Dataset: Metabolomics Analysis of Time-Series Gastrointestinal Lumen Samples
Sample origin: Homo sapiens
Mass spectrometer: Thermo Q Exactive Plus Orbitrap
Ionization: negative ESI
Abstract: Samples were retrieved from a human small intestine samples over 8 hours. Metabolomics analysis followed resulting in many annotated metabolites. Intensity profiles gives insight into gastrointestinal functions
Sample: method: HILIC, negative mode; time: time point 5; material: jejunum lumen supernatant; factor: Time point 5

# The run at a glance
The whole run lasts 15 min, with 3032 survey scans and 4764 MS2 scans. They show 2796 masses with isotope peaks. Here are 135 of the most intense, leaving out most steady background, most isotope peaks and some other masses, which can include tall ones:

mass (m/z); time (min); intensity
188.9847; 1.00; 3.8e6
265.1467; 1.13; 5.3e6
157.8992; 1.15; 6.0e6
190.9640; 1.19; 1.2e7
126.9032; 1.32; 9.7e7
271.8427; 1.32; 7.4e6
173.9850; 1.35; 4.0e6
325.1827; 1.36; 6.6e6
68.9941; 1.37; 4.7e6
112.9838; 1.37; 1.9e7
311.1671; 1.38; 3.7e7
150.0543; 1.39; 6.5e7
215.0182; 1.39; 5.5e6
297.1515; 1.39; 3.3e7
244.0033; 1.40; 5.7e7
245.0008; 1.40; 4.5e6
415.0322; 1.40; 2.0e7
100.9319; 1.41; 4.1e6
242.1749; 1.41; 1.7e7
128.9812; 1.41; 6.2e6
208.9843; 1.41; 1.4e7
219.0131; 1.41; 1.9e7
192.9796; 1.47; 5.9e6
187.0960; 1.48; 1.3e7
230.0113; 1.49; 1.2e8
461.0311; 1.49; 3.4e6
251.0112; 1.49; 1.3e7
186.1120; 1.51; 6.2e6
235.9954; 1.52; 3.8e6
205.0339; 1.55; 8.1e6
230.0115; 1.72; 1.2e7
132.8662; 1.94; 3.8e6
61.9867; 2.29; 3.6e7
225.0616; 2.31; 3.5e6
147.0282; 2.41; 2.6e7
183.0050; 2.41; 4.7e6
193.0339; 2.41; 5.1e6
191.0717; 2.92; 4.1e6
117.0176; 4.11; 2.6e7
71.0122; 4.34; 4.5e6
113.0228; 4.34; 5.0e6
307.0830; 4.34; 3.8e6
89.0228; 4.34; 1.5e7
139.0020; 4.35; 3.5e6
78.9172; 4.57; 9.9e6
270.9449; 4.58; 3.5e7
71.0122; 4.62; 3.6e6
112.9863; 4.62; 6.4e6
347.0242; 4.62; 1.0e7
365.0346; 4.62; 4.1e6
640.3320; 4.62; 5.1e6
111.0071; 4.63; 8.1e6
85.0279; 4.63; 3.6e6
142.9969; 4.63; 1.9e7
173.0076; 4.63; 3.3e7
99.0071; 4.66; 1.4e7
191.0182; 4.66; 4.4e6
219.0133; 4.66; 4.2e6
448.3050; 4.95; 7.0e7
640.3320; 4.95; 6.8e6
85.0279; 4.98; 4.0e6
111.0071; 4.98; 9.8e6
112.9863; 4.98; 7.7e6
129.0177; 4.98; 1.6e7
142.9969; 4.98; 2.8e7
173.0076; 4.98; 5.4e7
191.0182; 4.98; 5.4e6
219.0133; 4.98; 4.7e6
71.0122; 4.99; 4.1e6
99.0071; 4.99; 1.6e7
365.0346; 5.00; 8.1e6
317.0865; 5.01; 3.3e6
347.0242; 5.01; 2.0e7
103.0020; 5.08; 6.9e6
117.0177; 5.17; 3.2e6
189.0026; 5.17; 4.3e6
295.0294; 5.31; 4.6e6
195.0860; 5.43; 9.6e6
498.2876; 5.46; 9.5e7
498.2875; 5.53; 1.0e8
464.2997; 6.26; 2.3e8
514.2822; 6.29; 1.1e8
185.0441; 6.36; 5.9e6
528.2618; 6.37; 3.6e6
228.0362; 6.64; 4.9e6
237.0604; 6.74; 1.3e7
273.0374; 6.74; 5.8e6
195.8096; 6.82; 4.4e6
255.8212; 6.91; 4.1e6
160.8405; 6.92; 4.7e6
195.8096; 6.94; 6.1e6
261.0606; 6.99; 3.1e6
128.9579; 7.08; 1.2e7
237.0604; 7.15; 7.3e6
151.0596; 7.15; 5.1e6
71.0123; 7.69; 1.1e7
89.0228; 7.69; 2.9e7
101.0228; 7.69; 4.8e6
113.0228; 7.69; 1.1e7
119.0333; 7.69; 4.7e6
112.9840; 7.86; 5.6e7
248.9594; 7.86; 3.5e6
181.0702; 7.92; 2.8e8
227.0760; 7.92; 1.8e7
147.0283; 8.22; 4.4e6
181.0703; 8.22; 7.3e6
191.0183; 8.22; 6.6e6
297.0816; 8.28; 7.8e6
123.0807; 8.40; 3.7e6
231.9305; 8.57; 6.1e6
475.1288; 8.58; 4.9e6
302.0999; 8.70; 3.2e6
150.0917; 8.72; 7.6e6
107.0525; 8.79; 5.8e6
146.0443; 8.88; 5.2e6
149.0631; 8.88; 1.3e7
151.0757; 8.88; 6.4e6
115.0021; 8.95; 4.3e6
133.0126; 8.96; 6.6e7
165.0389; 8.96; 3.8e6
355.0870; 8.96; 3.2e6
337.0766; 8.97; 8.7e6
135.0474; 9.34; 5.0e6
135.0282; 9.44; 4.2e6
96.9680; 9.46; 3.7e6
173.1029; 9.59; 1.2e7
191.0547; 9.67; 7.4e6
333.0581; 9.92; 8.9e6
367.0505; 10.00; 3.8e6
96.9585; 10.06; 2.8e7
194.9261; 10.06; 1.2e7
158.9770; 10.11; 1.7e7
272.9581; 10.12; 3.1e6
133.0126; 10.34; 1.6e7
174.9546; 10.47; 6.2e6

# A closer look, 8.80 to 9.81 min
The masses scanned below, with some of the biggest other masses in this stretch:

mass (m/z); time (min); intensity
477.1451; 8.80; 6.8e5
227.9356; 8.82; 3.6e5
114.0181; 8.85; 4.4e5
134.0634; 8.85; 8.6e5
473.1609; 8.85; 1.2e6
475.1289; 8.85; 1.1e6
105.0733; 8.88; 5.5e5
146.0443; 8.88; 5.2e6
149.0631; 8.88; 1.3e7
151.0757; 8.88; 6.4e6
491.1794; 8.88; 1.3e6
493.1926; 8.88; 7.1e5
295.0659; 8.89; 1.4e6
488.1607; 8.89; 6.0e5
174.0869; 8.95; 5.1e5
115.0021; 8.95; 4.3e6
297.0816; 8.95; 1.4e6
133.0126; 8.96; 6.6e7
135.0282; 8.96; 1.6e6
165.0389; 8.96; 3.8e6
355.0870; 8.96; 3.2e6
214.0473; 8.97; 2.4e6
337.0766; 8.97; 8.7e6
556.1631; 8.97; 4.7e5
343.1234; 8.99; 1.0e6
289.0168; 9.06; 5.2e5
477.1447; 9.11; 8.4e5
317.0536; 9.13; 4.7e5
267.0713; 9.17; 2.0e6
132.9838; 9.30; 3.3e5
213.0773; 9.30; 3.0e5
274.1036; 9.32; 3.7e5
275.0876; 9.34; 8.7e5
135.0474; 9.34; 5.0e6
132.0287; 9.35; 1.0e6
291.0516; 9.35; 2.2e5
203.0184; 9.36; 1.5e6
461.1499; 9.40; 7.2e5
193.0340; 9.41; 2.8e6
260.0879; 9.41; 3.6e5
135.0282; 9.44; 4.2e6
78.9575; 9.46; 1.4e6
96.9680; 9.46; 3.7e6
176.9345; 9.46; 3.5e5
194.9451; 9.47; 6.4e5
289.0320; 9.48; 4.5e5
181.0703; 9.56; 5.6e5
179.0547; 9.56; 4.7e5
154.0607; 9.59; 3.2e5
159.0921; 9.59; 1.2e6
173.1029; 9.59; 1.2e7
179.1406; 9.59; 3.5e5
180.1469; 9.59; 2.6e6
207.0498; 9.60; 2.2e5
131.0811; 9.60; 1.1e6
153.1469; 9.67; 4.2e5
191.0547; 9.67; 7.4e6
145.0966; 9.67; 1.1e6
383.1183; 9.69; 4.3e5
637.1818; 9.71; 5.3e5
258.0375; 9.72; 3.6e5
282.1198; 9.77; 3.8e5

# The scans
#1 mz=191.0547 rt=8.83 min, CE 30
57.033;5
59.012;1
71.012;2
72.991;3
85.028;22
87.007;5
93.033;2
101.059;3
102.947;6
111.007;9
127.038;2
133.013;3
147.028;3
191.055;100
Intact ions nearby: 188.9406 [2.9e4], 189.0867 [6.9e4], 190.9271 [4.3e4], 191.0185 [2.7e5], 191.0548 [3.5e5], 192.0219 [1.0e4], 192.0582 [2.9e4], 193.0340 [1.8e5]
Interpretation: C7H11O6-; most likely C7H12O6 as [M-H]-. No structure assigned. (p = 0.97).
Possible structures for C7H12O6 [M-H]- (probability): Quinic acid, O=C(O)C1(O)CC(O)C(O)C(O)C1 (0.40); something else (0.60)
Peak assignments: 191.055 precursor; 147.028 C5H7O5- (loss of C2H4O); 133.013 C4H5O5- (loss of C3H6O); 127.038 C6H7O3- (loss of CH2O2 + H2O); 111.007 C5H3O3-; 101.059 C5H9O2- (loss of C2H2O4); 93.033 C6H5O-; 87.007 C3H3O3-; 85.028 C4H5O2-; 72.991 C2HO3-; 71.012 C3H3O2-; 59.012 C2H3O2-; 57.033 C3H5O-

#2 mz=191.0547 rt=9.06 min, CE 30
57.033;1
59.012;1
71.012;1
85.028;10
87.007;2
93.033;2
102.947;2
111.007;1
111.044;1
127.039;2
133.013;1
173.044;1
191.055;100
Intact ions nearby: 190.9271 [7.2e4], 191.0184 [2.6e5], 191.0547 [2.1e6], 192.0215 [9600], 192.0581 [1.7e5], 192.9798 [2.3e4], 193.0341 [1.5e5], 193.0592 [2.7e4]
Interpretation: C7H12O6, seen as [M-H]-. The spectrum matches Quinic acid, O=C(O)C1(O)CC(O)C(O)C(O)C1 (MSI level 2). Compound class: Organic oxygen compounds > Organooxygen compounds.
Peak assignments: 191.055 precursor; 173.044 C7H9O5- (loss of H2O); 127.039 C6H7O3- (loss of CH2O2 + H2O); 111.044 C6H7O2- (loss of CH4O4); 93.033 C6H5O-; 87.007 C3H3O3-; 85.028 C4H5O2-; 71.012 C3H3O2-; 59.012 C2H3O2- acetate or sugar cross-ring ion

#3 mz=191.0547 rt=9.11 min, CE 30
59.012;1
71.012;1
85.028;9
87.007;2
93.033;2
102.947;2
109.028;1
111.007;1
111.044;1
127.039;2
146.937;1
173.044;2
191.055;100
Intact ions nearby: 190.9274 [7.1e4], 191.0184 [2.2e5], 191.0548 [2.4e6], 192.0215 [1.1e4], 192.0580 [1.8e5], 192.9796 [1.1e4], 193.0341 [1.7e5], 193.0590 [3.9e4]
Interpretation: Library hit: Quinic acid; C7H12O6; [M-H]-; O=C(O)C1(O)CC(O)C(O)C(O)C1. (Organic oxygen compounds > Organooxygen compounds).
Peak assignments: 191.055 precursor; 173.044 C7H9O5- (loss of H2O); 127.039 C6H7O3- (loss of CH2O2 + H2O); 111.044 C6H7O2- (loss of CH4O4); 109.028 C6H5O2-; 93.033 C6H5O-; 87.007 C3H3O3-; 85.028 C4H5O2-; 71.012 C3H3O2-; 59.012 C2H3O2- acetate or sugar cross-ring ion

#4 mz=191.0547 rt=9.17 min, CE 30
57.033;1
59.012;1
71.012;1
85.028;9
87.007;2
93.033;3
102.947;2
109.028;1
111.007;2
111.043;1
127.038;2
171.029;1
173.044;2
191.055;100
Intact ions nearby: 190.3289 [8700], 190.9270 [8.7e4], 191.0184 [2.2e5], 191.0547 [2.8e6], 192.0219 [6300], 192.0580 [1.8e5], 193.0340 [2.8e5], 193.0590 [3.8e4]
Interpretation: [M-H]- of Quinic acid (C7H12O6); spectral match. O=C(O)C1(O)CC(O)C(O)C(O)C1. (Organic oxygen compounds / Organooxygen compounds).
Peak assignments: 191.055 precursor; 173.044 C7H9O5- (loss of H2O); 127.038 C6H7O3- (loss of CH2O2 + H2O); 111.043 C6H7O2- (loss of CH4O4); 109.028 C6H5O2-; 93.033 C6H5O-; 87.007 C3H3O3-; 85.028 C4H5O2-; 71.012 C3H3O2-; 59.012 C2H3O2- acetate or sugar cross-ring ion

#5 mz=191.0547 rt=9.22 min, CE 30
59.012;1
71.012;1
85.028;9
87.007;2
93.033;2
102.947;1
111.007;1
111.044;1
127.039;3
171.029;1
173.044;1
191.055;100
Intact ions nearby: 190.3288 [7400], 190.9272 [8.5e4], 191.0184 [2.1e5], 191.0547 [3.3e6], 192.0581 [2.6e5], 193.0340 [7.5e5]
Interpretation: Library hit: Quinic acid; C7H12O6; [M-H]-; O=C(O)C1(O)CC(O)C(O)C(O)C1. (Organic oxygen compounds > Organooxygen compounds).
Peak assignments: 191.055 precursor; 173.044 C7H9O5- (loss of H2O); 127.039 C6H7O3- (loss of CH2O2 + H2O); 111.044 C6H7O2- (loss of CH4O4); 93.033 C6H5O-; 87.007 C3H3O3-; 85.028 C4H5O2-; 71.012 C3H3O2-; 59.012 C2H3O2- acetate or sugar cross-ring ion

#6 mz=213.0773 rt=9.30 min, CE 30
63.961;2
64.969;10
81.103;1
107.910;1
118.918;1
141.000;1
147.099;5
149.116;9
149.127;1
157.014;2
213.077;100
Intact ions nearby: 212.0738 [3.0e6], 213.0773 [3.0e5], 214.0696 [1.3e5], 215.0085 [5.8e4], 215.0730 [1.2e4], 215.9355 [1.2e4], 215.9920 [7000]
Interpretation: Mass differences fit C4H8 to 157.014. Small ions: 149.116 C7H17O3-.

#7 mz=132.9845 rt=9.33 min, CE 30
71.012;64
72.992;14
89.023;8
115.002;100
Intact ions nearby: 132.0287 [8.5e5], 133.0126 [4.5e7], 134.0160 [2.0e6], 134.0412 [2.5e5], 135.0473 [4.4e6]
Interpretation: Unknown. The spectrum may be mixed.

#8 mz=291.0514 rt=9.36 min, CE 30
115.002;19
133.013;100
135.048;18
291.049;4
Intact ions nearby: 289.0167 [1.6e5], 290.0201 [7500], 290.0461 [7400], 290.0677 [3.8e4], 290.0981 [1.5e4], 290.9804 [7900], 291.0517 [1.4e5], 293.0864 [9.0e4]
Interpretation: Small ions: 115.002 C4H3O4-. Formula candidates: C11H15O7S- 0.41.

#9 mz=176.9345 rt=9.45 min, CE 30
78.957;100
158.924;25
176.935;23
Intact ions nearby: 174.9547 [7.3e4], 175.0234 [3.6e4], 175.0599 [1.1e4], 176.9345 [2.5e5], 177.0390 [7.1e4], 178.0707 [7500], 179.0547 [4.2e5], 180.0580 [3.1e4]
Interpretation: Mass differences fit H2O to 158.924, H3PO4 to 78.957.

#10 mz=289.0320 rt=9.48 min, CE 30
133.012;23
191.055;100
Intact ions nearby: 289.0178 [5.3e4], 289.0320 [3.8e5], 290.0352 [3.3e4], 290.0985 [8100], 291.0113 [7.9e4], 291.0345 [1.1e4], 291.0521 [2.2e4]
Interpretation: Ion formula probably C7H14O10P-. A better scan would help confirm this. (p = 0.76).
Possible structures for C7H15O10P [M-H]- (probability): glycero-manno-heptose 7-phosphate, O=P(O)(O)OCC(O)C1OC(O)C(O)C(O)C1O (0.19); something else (0.81)
Peak assignments: 191.055 C7H11O6- (loss of H3PO4); 133.012 C4H5O5-

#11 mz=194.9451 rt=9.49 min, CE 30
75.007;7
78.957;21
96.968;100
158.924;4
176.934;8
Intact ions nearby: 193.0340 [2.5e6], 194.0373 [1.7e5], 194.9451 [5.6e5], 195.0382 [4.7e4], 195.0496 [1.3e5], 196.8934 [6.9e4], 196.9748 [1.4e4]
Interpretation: Likely inorganic or metal-containing ion. (p = 0.80)

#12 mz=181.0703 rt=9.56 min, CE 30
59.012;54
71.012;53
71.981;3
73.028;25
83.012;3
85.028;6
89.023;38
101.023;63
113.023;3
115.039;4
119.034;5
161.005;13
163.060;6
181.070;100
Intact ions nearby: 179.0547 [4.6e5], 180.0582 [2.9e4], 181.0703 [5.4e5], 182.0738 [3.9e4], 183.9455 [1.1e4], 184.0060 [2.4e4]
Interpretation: Tentative: Mannitol (C6H14O6, [M-H]-), OCC(O)C(O)C(O)C(O)CO, or a close isomer. Belongs to Organooxygen compounds.
Peak assignments: 181.070 precursor; 163.060 C6H11O5- (loss of H2O); 119.034 C4H7O4- (loss of C2H6O2); 113.023 C5H5O3-; 101.023 C4H5O3-; 89.023 C3H5O3- (loss of C3H8O3); 85.028 C4H5O2-; 73.028 C3H5O2-; 71.012 C3H3O2-; 59.012 C2H3O2-

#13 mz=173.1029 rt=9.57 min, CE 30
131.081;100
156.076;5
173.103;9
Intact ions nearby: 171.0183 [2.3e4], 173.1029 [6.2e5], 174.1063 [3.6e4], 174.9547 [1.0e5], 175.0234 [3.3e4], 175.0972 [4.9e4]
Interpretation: Arginine, NC(N)=NCCCC(N)C(=O)O; C6H14N4O2, [M-H]-. No standard was run. (p = 0.92). Likely class: Carboxylic acids and derivatives.
Possible structures for C6H14N4O2 [M-H]- (probability): Arginine, NC(N)=NCCCC(N)C(=O)O (0.92); something else (0.08)
Peak assignments: 173.103 precursor; 156.076 C6H10N3O2- (loss of NH3); 131.081 C5H11N2O2- (loss of CH2N2)

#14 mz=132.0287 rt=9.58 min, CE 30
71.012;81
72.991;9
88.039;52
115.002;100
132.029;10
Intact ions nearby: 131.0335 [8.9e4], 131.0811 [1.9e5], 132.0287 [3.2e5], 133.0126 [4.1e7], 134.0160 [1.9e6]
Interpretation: Aspartic acid, NC(CC(=O)O)C(=O)O; C4H7NO4, [M-H]-. No standard was run. (p = 0.95). Likely class: Carboxylic acids and derivatives.
Possible structures for C4H7NO4 [M-H]- (probability): Aspartic acid, NC(CC(=O)O)C(=O)O (0.95); something else (0.05)
Peak assignments: 132.029 precursor; 115.002 C4H3O4- (loss of NH3); 88.039 C3H6NO2- (loss of CO2); 72.991 C2HO3- (loss of C2H5NO); 71.012 C3H3O2- (loss of CH3NO2)

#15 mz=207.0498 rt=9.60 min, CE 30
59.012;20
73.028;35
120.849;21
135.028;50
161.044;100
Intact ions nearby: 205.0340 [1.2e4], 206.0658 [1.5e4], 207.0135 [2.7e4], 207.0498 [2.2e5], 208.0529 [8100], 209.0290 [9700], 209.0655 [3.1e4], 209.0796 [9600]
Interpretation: Ion formula C7H11O7-; adduct and structure open. (p = 1.00).
Peak assignments: 161.044 C6H9O5- (loss of CH2O2); 135.028 C4H7O5- (loss of C3H4O2); 73.028 C3H5O2-; 59.012 C2H3O2-

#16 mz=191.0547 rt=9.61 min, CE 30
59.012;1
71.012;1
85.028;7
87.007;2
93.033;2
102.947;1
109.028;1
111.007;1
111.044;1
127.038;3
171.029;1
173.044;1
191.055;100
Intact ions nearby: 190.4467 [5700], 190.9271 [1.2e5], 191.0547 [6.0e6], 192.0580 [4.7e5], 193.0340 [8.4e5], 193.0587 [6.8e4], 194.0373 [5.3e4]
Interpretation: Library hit: Quinic acid; C7H12O6; [M-H]-; O=C(O)C1(O)CC(O)C(O)C(O)C1. (Organooxygen compounds).
Peak assignments: 191.055 precursor; 173.044 C7H9O5- (loss of H2O); 127.038 C6H7O3- (loss of CH2O2 + H2O); 111.044 C6H7O2- (loss of CH4O4); 109.028 C6H5O2-; 93.033 C6H5O-; 87.007 C3H3O3-; 85.028 C4H5O2-; 71.012 C3H3O2-; 59.012 C2H3O2- acetate or sugar cross-ring ion

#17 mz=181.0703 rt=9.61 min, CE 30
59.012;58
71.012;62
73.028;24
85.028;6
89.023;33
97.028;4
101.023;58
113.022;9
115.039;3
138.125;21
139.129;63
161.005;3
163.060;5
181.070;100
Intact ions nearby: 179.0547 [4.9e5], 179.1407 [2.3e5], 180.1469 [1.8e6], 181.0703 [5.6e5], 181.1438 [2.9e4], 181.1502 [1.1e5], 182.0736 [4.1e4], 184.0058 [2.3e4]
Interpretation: Ion formula C6H13O6-; adduct and structure open. (p = 1.00). Likely class: Organooxygen compounds.
Peak assignments: 181.070 precursor; 163.060 C6H11O5- (loss of H2O); 115.039 C5H7O3-; 113.022 C5H5O3-; 101.023 C4H5O3-; 97.028 C5H5O2-; 89.023 C3H5O3- (loss of C3H8O3); 85.028 C4H5O2-; 73.028 C3H5O2-; 71.012 C3H3O2-; 59.012 C2H3O2-

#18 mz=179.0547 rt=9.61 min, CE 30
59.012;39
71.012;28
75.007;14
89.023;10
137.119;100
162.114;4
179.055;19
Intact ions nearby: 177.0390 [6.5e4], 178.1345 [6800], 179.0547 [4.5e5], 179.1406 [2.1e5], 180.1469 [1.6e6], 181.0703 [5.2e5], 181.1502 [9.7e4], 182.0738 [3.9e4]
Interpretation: Ion formula C6H11O6-; adduct and structure open.

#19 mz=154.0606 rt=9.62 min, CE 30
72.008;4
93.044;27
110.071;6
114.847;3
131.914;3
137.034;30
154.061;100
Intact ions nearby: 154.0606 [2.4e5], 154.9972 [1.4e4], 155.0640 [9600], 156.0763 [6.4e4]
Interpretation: [M-H]- of C6H9N3O2, probably histidine, NC(Cc1c[nH]cn1)C(=O)O. (p = 0.86). Likely class: Carboxylic acids and derivatives.
Possible structures for C6H9N3O2 [M-H]- (probability): histidine, NC(Cc1c[nH]cn1)C(=O)O (0.86); something else (0.14)
Peak assignments: 154.061 precursor; 137.034 C6H5N2O2- (loss of NH3); 110.071 C5H8N3- (loss of CO2); 93.044 C5H5N2- (loss of CH3NO2); 72.008 C2H2NO2- (loss of C4H6N2)

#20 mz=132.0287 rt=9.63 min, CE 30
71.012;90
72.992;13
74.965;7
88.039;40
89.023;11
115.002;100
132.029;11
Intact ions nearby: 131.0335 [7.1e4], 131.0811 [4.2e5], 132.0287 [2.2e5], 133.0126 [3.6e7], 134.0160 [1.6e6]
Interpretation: Aspartic acid, NC(CC(=O)O)C(=O)O; C4H7NO4, [M-H]-. No standard was run. (p = 0.95). Likely class: Carboxylic acids and derivatives.
Possible structures for C4H7NO4 [M-H]- (probability): Aspartic acid, NC(CC(=O)O)C(=O)O (0.95); something else (0.05)
Peak assignments: 132.029 precursor; 115.002 C4H3O4- (loss of NH3); 89.023 C3H5O3- (loss of HNCO); 88.039 C3H6NO2- (loss of CO2); 72.992 C2HO3- (loss of C2H5NO); 71.012 C3H3O2- (loss of CH3NO2)

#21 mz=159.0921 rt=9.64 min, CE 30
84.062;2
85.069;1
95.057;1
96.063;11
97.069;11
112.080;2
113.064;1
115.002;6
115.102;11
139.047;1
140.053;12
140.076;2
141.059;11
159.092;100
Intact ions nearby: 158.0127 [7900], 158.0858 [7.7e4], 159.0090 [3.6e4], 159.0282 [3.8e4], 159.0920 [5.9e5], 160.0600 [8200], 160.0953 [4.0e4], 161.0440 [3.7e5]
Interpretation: Mass differences fit CO2 to 115.102.

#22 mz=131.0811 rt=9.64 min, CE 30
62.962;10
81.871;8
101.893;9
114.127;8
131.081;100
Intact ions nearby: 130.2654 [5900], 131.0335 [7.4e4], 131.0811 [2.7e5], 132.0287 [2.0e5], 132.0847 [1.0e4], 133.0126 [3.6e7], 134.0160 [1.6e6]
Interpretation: Elutes with scan 13, which has this ion among its fragments, so it may be a piece formed before the scan. From this scan alone: Ion formula probably C5H11N2O2-.

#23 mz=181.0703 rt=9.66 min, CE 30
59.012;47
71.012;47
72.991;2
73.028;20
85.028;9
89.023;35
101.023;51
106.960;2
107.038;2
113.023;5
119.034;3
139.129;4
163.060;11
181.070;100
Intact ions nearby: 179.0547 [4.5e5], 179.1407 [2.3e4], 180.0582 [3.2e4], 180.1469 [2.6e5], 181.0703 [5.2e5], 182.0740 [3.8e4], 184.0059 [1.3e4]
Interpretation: [M-H]- of C6H14O6. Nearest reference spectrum Mannitol, C(O)(C(O)CO)C(O)C(O)CO; the fit is partial, so an isomer is as likely. Class: Organic oxygen compounds > Organooxygen compounds.
Peak assignments: 181.070 precursor; 163.060 C6H11O5- (loss of H2O); 119.034 C4H7O4- (loss of C2H6O2); 113.023 C5H5O3-; 101.023 C4H5O3-; 89.023 C3H5O3- (loss of C3H8O3); 85.028 C4H5O2-; 73.028 C3H5O2-; 71.012 C3H3O2-; 59.012 C2H3O2-

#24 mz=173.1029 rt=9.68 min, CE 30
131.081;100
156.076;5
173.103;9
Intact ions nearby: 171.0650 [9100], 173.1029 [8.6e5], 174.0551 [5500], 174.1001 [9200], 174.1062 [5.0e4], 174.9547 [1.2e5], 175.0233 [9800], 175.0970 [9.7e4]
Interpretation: Arginine, NC(N)=NCCCC(N)C(=O)O; C6H14N4O2, [M-H]-. No standard was run. (p = 0.92). Likely class: Carboxylic acids and derivatives.
Possible structures for C6H14N4O2 [M-H]- (probability): Arginine, NC(N)=NCCCC(N)C(=O)O (0.92); something else (0.08)
Peak assignments: 173.103 precursor; 156.076 C6H10N3O2- (loss of NH3); 131.081 C5H11N2O2- (loss of CH2N2)

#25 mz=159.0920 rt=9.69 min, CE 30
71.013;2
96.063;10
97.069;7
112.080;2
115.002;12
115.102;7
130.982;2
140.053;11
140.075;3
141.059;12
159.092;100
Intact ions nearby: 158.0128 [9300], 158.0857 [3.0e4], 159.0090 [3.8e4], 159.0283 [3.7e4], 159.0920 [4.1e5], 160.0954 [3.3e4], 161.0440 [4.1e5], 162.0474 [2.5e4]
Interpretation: Mass differences fit CO2 to 115.102.

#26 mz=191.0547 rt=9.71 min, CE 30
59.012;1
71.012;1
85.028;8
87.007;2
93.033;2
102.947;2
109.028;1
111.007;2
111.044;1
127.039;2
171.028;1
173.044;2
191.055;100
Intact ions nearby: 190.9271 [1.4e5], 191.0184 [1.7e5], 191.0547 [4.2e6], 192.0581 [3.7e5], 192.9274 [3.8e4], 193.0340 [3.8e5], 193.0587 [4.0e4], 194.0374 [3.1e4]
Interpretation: Neutral formula C7H12O6 ([M-H]-); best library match Quinic acid, SMILES OC1CC(O)(C(=O)O)CC(O)C1O. Class: Organic oxygen compounds > Organooxygen compounds.
Peak assignments: 191.055 precursor; 173.044 C7H9O5- (loss of H2O); 127.039 C6H7O3- (loss of CH2O2 + H2O); 111.044 C6H7O2- (loss of CH4O4); 109.028 C6H5O2-; 93.033 C6H5O-; 87.007 C3H3O3-; 85.028 C4H5O2-; 71.012 C3H3O2-; 59.012 C2H3O2- acetate or sugar cross-ring ion

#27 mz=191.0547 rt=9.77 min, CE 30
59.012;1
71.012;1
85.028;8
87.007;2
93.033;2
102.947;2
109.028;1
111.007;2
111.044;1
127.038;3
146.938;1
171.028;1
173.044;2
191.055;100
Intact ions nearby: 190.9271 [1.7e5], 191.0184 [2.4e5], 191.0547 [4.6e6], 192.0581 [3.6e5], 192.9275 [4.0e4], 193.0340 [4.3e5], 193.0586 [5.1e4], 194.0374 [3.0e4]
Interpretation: [M-H]-, C7H12O6, O=C(O)C1(O)CC(O)C(O)C(O)C1, Quinic acid [level 2]. Compound class: Organic oxygen compounds > Organooxygen compounds.
Peak assignments: 191.055 precursor; 173.044 C7H9O5- (loss of H2O); 127.038 C6H7O3- (loss of CH2O2 + H2O); 111.044 C6H7O2- (loss of CH4O4); 109.028 C6H5O2-; 93.033 C6H5O-; 87.007 C3H3O3-; 85.028 C4H5O2-; 71.012 C3H3O2-; 59.012 C2H3O2- acetate or sugar cross-ring ion

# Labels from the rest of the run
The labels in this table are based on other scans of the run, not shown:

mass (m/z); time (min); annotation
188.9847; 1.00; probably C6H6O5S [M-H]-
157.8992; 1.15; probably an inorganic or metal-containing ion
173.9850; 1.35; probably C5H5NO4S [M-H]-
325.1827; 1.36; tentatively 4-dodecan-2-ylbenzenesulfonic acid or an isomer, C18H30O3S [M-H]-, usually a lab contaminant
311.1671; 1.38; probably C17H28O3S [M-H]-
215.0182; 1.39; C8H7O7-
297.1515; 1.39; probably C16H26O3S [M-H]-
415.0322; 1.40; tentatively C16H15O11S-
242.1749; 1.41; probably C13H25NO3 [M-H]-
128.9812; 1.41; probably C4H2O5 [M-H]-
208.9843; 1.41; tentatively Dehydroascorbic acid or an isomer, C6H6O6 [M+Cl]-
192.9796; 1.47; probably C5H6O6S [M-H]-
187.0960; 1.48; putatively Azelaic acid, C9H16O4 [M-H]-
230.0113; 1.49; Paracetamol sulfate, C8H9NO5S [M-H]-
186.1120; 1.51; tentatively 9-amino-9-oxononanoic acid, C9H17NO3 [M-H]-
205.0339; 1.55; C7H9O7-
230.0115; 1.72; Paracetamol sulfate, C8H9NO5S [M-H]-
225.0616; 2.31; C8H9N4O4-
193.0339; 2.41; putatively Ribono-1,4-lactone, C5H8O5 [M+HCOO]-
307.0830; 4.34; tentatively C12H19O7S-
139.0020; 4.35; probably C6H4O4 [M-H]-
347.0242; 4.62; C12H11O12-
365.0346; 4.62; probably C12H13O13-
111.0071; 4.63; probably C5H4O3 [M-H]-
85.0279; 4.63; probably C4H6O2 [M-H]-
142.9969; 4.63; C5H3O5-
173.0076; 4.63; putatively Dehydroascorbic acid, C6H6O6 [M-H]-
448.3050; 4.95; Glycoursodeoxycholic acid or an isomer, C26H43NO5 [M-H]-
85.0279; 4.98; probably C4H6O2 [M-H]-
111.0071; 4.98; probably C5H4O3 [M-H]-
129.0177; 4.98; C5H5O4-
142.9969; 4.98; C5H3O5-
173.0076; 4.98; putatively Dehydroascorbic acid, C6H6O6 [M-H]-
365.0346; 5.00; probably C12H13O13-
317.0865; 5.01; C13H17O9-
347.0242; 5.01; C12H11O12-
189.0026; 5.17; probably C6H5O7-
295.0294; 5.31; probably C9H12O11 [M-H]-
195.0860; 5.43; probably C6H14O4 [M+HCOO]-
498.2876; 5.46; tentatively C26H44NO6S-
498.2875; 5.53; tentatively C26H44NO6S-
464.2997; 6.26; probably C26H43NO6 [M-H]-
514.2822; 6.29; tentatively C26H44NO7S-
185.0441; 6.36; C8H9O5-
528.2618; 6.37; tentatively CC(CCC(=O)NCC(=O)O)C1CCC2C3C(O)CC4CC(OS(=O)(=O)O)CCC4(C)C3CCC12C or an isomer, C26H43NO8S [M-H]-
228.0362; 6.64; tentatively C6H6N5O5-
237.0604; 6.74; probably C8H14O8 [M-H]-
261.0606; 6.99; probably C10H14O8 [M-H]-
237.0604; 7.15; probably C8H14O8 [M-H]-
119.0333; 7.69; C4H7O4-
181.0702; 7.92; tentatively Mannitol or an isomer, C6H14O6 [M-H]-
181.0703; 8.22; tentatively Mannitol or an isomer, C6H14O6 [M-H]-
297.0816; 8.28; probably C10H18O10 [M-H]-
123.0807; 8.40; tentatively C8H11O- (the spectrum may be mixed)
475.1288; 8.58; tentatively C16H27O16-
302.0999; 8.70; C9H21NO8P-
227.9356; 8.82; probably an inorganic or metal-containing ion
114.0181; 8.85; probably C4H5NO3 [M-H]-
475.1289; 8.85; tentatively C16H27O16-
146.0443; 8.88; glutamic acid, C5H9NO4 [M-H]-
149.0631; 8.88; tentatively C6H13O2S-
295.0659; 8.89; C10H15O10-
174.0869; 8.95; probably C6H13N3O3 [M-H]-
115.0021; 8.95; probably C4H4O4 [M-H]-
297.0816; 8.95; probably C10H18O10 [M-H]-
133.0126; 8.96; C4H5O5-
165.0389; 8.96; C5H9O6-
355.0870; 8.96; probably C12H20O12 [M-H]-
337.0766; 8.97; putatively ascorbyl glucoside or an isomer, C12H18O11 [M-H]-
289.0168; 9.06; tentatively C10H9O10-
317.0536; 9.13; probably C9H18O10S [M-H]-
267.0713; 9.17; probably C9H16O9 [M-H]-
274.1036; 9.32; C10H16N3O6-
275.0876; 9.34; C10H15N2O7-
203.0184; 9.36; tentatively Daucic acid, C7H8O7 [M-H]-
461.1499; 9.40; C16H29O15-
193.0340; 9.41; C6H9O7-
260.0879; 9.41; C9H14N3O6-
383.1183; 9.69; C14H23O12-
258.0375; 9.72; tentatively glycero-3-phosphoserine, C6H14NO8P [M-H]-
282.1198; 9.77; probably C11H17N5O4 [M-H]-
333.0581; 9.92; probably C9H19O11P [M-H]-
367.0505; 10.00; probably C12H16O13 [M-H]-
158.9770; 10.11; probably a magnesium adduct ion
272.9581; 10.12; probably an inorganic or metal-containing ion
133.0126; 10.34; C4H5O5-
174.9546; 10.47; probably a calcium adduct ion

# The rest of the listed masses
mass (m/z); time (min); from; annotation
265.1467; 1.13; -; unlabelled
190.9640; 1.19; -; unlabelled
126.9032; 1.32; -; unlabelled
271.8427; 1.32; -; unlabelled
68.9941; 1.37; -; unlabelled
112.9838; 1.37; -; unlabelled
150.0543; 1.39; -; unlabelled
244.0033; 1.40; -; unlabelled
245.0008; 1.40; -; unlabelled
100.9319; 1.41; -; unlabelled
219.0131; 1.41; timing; probably [M+HCOO]- of the molecule that gives 208.9843 (tentatively Dehydroascorbic acid or an isomer)
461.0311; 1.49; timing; probably [2M-H]- of the molecule that gives 230.0113 (Paracetamol sulfate)
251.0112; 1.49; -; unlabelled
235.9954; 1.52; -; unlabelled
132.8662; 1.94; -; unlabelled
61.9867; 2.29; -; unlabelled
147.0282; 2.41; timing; probably [M-H]- of the molecule that gives 193.0339 (putatively Ribono-1,4-lactone)
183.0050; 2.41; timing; probably [M+Cl]- of the molecule that gives 193.0339 (putatively Ribono-1,4-lactone)
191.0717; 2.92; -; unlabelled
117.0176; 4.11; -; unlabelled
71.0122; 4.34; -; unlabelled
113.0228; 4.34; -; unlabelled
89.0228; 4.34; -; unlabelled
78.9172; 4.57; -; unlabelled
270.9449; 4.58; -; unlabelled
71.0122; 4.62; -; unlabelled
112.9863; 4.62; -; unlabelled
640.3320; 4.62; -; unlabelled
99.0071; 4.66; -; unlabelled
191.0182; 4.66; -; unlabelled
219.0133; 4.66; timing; probably [M+HCOO]- of the molecule that gives 173.0076 (putatively Dehydroascorbic acid)
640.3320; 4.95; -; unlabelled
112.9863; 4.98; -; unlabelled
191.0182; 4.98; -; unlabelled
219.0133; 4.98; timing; probably [M+HCOO]- of the molecule that gives 173.0076 (putatively Dehydroascorbic acid)
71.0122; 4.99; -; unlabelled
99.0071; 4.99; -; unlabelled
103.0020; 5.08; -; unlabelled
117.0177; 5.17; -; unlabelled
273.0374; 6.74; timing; probably [M+Cl]- of the molecule that gives 237.0604 (C8H14O8)
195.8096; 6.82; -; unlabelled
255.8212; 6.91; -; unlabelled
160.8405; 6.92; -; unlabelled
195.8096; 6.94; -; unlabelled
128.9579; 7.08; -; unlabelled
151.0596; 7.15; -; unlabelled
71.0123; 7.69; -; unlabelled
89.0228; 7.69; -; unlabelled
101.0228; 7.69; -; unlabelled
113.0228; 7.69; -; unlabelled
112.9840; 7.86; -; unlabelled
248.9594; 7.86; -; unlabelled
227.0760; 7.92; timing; probably [M+HCOO]- of the molecule that gives 181.0702 (tentatively Mannitol or an isomer)
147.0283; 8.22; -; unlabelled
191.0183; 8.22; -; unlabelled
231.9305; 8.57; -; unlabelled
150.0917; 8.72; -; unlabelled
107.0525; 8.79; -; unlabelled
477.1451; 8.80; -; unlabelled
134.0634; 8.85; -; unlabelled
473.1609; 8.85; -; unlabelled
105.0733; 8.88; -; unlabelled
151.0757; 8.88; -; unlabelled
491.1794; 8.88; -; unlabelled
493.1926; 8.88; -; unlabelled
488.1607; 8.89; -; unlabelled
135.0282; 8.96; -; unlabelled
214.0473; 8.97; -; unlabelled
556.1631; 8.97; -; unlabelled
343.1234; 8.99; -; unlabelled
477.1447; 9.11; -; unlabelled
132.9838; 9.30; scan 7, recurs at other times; unlabelled (perhaps background, or a peak's tail)
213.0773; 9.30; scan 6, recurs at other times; unlabelled (perhaps background, or a peak's tail)
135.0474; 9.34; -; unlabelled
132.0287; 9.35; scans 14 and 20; Aspartic acid, C4H7NO4 [M-H]-
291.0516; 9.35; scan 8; unlabelled
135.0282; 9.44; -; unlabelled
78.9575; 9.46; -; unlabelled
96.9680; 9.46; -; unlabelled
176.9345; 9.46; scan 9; unlabelled
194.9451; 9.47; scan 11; probably an inorganic or metal-containing ion
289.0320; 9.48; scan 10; tentatively C7H14O10P-
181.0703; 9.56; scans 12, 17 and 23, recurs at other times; tentatively Mannitol or an isomer, C6H14O6 [M-H]- (perhaps background, or a peak's tail)
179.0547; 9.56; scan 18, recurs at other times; probably C6H11O6- (perhaps background, or a peak's tail)
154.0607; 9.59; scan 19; likely histidine, C6H9N3O2 [M-H]-
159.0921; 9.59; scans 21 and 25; unlabelled
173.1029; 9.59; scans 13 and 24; Arginine, C6H14N4O2 [M-H]-
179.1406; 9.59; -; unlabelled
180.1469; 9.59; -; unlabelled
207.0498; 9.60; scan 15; C7H11O7-
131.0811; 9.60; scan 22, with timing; C5H11N2O2-, probably an in-source fragment of the molecule that gives 173.1029 (Arginine)
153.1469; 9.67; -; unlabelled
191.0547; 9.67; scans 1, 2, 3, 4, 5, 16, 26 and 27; putatively Quinic acid, C7H12O6 [M-H]-
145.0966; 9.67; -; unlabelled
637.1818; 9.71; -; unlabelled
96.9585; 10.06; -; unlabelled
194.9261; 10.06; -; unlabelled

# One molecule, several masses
- At 1.41 min, 2 masses probably come from one molecule, tentatively Dehydroascorbic acid or an isomer (C6H6O6): 208.9843 [M+Cl]- and 219.0131 [M+HCOO]-.
- At 1.49 min, 2 masses probably come from one molecule, Paracetamol sulfate (C8H9NO5S): 230.0113 [M-H]- and 461.0311 [2M-H]-.
- At 2.41 min, 3 masses probably come from one molecule, putatively Ribono-1,4-lactone (C5H8O5): 193.0339 [M+HCOO]-, 147.0282 [M-H]- and 183.0050 [M+Cl]-.
- At 4.63 min, 2 masses probably come from one molecule, putatively Dehydroascorbic acid (C6H6O6): 173.0076 [M-H]- and 219.0133 [M+HCOO]-.
- At 4.98 min, 2 masses probably come from one molecule, putatively Dehydroascorbic acid (C6H6O6): 173.0076 [M-H]- and 219.0133 [M+HCOO]-.
- At 6.74 min, 2 masses probably come from one molecule, C8H14O8: 237.0604 [M-H]- and 273.0374 [M+Cl]-.
- At 7.92 min, 2 masses probably come from one molecule, tentatively Mannitol or an isomer (C6H14O6): 181.0702 [M-H]- and 227.0760 [M+HCOO]-.
- At 9.59 min, 2 masses probably come from one molecule, Arginine (C6H14N4O2): 173.1029 [M-H]- and 131.0811 fragment.